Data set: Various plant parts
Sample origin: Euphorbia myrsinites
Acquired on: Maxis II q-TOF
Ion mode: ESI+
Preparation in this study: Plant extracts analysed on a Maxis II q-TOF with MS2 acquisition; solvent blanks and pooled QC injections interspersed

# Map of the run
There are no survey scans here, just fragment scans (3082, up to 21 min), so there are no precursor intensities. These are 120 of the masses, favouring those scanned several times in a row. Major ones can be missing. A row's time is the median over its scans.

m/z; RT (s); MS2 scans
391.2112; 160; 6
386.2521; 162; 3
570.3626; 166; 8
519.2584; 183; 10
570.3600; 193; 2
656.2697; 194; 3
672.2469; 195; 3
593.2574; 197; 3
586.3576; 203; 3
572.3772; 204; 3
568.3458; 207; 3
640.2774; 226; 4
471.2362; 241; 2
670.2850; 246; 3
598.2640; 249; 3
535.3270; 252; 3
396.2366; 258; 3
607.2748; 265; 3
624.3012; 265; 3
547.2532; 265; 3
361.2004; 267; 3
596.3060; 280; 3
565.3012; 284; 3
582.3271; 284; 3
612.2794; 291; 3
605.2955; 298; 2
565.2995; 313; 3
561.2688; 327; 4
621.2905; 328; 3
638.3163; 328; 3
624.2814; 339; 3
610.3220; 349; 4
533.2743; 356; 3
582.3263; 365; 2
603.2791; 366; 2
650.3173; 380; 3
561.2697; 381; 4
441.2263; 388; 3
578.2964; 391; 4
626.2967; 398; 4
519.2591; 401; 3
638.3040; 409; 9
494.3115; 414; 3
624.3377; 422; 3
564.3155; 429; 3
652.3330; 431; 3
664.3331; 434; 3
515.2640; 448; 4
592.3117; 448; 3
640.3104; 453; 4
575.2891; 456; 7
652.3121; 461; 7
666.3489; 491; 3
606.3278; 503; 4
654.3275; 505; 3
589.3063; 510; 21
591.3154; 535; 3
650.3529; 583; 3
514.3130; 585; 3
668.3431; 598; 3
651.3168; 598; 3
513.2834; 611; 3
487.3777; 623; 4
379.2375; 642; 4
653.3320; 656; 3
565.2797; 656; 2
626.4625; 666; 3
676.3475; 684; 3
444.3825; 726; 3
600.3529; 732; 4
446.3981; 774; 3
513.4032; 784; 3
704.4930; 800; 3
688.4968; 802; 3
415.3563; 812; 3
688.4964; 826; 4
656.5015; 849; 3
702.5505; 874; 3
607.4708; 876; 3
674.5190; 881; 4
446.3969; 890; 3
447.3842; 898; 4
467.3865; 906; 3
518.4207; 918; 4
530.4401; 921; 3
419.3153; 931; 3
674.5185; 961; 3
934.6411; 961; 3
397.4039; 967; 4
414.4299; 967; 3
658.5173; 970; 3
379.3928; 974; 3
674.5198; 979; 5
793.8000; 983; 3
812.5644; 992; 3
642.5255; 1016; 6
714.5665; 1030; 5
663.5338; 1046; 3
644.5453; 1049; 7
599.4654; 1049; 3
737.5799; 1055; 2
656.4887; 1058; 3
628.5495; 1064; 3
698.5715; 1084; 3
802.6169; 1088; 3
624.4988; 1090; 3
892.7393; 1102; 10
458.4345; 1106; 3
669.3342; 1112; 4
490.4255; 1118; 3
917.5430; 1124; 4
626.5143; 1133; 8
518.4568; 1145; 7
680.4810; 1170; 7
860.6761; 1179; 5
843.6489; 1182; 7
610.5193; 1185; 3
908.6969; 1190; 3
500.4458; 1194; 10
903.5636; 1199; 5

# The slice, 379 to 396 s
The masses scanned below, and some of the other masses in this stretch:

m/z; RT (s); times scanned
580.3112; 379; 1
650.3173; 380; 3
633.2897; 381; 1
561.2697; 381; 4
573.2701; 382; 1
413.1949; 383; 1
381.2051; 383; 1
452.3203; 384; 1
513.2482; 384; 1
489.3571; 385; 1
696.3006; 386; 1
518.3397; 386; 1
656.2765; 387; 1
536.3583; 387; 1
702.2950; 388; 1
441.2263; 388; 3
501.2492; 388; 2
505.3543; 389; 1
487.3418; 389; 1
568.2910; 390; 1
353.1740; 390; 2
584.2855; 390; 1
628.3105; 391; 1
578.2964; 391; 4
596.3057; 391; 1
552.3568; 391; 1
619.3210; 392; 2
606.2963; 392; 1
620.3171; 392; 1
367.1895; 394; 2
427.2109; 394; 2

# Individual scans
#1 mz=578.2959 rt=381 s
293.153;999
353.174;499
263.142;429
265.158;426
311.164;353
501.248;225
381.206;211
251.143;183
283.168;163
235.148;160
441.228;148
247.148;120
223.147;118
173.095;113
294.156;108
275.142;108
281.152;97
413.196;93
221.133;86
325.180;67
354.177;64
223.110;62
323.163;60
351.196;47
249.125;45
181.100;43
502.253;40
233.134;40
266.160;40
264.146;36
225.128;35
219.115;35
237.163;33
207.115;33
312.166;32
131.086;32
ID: Assigned product ions: 353.174 C22H25O4+, 293.153 C20H21O2+, 263.142 C19H19O+. Ion C30H44NO10+, likely [M+NH4]+ of C30H40O10; structure open. (p = 0.97)

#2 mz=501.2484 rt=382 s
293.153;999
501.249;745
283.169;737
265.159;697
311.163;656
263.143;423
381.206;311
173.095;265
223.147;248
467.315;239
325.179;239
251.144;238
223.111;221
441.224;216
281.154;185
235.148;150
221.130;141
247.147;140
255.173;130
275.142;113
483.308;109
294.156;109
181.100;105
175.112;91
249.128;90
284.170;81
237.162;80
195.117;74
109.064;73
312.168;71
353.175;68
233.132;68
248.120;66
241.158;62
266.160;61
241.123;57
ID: Fragment formulas: 293.153 C20H21O2+, 283.169 C19H23O2+. Composition C28H37O8+; not identified further. (p = 0.91)

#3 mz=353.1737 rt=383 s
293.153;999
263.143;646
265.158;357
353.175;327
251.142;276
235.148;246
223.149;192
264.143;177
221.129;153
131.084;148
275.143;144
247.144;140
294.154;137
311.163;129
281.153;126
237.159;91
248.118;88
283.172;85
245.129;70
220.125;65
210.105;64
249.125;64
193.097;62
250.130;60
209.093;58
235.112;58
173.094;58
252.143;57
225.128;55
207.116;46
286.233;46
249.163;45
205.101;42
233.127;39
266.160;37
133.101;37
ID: Composition C22H25O4+; not identified further. (p = 0.99)

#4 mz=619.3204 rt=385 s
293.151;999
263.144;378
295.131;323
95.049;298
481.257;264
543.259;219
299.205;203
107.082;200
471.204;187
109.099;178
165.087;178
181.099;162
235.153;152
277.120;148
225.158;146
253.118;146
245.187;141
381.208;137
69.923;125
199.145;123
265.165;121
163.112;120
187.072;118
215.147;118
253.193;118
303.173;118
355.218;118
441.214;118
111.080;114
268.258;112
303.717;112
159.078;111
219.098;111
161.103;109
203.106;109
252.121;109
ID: Composition C32H47N2O10+; not identified further. Another ion of the same compound would help confirm this. (p = 0.91)

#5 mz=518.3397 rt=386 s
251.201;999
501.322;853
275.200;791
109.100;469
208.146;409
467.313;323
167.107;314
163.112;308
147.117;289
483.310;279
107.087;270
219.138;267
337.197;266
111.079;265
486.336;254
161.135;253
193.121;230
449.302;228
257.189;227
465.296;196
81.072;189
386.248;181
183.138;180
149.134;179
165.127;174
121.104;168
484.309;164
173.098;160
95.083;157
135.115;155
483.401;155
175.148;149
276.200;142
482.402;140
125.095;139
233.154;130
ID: Low-mass fragments fit 167.107 C10H15O2+, 165.127 C11H17O+, 163.112 C11H15O+, 147.117 C11H15+.

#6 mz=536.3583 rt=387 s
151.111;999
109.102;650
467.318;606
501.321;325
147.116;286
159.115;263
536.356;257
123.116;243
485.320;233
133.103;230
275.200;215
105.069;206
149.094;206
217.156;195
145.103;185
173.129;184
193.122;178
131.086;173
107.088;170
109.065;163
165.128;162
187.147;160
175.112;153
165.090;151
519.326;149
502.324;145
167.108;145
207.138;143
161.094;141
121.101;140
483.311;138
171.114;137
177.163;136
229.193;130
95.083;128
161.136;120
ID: Losses from the precursor: H2O + NH3 to 501.321. Best ion formula, uncertain: C30H50NO7+. (p = 0.78)

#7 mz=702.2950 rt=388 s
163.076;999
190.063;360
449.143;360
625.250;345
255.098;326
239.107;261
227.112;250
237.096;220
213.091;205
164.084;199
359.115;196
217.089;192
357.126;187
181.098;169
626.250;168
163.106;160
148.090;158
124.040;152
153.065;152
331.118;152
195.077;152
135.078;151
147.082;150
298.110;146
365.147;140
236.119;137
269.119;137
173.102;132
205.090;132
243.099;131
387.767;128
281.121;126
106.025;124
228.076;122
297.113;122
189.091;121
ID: Low-mass fragments fit 173.102 C6H13N4O2+, 163.106 C6H15N2O3+.

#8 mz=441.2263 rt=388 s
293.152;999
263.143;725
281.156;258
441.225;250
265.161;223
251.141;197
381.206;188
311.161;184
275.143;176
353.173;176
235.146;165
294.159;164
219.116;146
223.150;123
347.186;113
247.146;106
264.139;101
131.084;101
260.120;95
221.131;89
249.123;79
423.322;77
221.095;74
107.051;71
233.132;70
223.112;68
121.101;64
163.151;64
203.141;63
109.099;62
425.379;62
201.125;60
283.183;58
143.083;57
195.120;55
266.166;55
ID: Best ion formula, uncertain: C26H33O6+. This scan alone may not settle the call. (p = 0.84)

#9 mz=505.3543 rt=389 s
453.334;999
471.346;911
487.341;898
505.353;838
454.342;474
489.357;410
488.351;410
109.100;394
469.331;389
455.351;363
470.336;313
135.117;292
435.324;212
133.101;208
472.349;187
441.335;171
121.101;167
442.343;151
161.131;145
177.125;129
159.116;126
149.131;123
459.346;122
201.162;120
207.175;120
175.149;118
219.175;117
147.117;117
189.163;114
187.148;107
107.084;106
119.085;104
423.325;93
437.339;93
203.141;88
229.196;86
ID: Losses from the precursor: H2O to 487.341, 2 H2O to 469.331, CH2O2 to 459.346, CH2O2 + H2O to 441.335. Best ion formula, uncertain: C30H49O6+.

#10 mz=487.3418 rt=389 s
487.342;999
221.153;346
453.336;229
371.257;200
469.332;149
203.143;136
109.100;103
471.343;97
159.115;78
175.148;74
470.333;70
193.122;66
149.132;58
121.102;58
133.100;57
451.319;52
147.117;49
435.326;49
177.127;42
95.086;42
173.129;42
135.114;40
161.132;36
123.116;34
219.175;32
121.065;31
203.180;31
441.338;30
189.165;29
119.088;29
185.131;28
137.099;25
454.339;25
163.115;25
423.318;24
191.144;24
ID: Losses from the precursor: H2O to 469.332, 2 H2O to 451.319. Best ion formula, uncertain: C30H47O5+. This scan alone may not settle the call. (p = 0.86)

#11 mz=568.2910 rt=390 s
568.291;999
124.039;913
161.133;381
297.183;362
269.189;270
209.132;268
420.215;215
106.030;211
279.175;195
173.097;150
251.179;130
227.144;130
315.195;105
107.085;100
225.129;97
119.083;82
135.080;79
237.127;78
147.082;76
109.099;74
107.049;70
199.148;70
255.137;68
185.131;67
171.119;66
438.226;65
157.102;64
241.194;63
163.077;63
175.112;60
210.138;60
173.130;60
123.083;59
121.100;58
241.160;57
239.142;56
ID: Best ion formula, uncertain: C32H42NO8+. This scan alone may not settle the call. (p = 0.86).
Possible structures for C32H41NO8 [M+H]+ (probability):
CC(=O)OC1(C)C(OC(=O)C(C)C)C(OC(=O)c2cccnc2)C2(C)C(C)=CCCC2C1(C)CCC1=CC(=O)OC1 (in silico): 8%
CCCC(=O)OC1C(C)CC2(OC(C)=O)C(=O)C(C)=CC3C(CCC4(CO4)C(OC(=O)c4cccnc4)C12)C3(C)C (in silico): 4%
something else: 88%

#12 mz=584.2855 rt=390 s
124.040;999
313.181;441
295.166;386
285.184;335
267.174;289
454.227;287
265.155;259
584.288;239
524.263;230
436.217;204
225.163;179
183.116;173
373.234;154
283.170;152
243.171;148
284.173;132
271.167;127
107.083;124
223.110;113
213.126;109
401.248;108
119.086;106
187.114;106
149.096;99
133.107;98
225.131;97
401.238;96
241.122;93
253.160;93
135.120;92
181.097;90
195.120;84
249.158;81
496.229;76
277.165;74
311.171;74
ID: Losses from the precursor: C2H4O2 to 524.263. Low-mass fragments fit 149.096 C10H13O+, 119.086 C9H11+.

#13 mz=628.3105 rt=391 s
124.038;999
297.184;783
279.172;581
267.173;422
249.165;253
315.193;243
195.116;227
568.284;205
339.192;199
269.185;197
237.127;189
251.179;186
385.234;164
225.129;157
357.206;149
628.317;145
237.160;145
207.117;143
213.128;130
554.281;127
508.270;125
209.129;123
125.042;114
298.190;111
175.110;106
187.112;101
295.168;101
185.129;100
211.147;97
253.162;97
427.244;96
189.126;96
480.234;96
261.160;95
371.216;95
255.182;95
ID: Peaks explained: 315.193 C20H27O3+, 297.184 C20H25O2+, 279.172 C20H23O+, 267.173 C19H23O+, 237.127 C17H17O+, 195.116 C15H15+. Best ion formula, uncertain: C34H46NO10+. (p = 0.57)

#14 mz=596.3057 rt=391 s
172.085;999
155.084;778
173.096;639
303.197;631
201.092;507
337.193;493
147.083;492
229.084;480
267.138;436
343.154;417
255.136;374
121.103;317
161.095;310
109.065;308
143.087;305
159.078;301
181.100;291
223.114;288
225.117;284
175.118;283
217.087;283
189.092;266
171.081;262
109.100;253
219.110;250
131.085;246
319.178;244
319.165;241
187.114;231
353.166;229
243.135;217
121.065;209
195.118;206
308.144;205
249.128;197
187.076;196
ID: Best ion formula, uncertain: C30H46NO11+. Another ion of the same compound would help confirm this. (p = 0.83)

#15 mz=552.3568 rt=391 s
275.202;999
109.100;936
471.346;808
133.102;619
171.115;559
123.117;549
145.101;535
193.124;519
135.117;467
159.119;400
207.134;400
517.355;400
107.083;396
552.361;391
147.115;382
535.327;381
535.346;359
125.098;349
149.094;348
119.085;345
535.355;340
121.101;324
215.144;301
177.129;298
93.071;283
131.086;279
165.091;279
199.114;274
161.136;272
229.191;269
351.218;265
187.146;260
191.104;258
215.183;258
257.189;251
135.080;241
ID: Losses from the precursor: NH3 to 535.327. Low-mass fragments fit 171.115 C13H15+, 147.115 C11H15+, 145.101 C11H13+, 135.117 C10H15+, 119.085 C9H11+.

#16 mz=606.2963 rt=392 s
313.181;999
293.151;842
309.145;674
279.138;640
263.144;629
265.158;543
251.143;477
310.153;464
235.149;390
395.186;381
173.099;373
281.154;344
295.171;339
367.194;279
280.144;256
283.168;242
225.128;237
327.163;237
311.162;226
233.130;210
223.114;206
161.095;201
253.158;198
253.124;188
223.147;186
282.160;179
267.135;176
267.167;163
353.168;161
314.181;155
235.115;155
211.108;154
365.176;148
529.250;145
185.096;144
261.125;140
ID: Ion C32H45O11+, likely [M+H]+ of C32H44O11; structure open. What was isolated is the M+1 isotope of that ion. (p = 0.80)

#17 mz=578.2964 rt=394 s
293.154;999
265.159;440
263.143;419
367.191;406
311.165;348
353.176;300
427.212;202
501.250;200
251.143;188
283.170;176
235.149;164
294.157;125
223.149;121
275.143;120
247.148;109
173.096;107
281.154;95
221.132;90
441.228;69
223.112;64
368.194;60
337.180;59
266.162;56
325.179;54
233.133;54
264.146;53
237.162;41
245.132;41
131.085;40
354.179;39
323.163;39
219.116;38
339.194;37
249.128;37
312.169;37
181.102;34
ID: Best ion formula, uncertain: C30H44NO10+. Another ion of the same compound would help confirm this.

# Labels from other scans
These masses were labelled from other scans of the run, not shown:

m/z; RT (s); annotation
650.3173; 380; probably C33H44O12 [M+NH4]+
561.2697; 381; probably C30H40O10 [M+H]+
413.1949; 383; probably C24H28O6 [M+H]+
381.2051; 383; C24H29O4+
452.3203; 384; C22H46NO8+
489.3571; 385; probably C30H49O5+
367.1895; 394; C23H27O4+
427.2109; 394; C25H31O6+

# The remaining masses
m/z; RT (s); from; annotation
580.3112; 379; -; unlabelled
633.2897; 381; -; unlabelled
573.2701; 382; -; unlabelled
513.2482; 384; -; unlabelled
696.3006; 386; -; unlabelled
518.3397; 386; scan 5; unlabelled
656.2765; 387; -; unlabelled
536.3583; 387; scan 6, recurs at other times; tentatively C30H50NO7+ (perhaps background, or a peak's tail)
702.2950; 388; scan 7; unlabelled
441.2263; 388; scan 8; tentatively C26H33O6+
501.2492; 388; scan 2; C28H37O8+
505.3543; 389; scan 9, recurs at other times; tentatively C30H49O6+ (perhaps background, or a peak's tail)
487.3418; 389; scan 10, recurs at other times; tentatively C30H47O5+ (perhaps background, or a peak's tail)
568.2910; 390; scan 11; tentatively C32H42NO8+
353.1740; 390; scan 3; C22H25O4+
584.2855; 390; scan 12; unlabelled
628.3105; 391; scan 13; tentatively C34H46NO10+
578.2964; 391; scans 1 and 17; probably C30H40O10 [M+NH4]+
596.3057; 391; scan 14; tentatively C30H46NO11+
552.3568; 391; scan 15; unlabelled
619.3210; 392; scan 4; probably C32H47N2O10+
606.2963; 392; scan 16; perhaps an isotope peak of C32H45O11+
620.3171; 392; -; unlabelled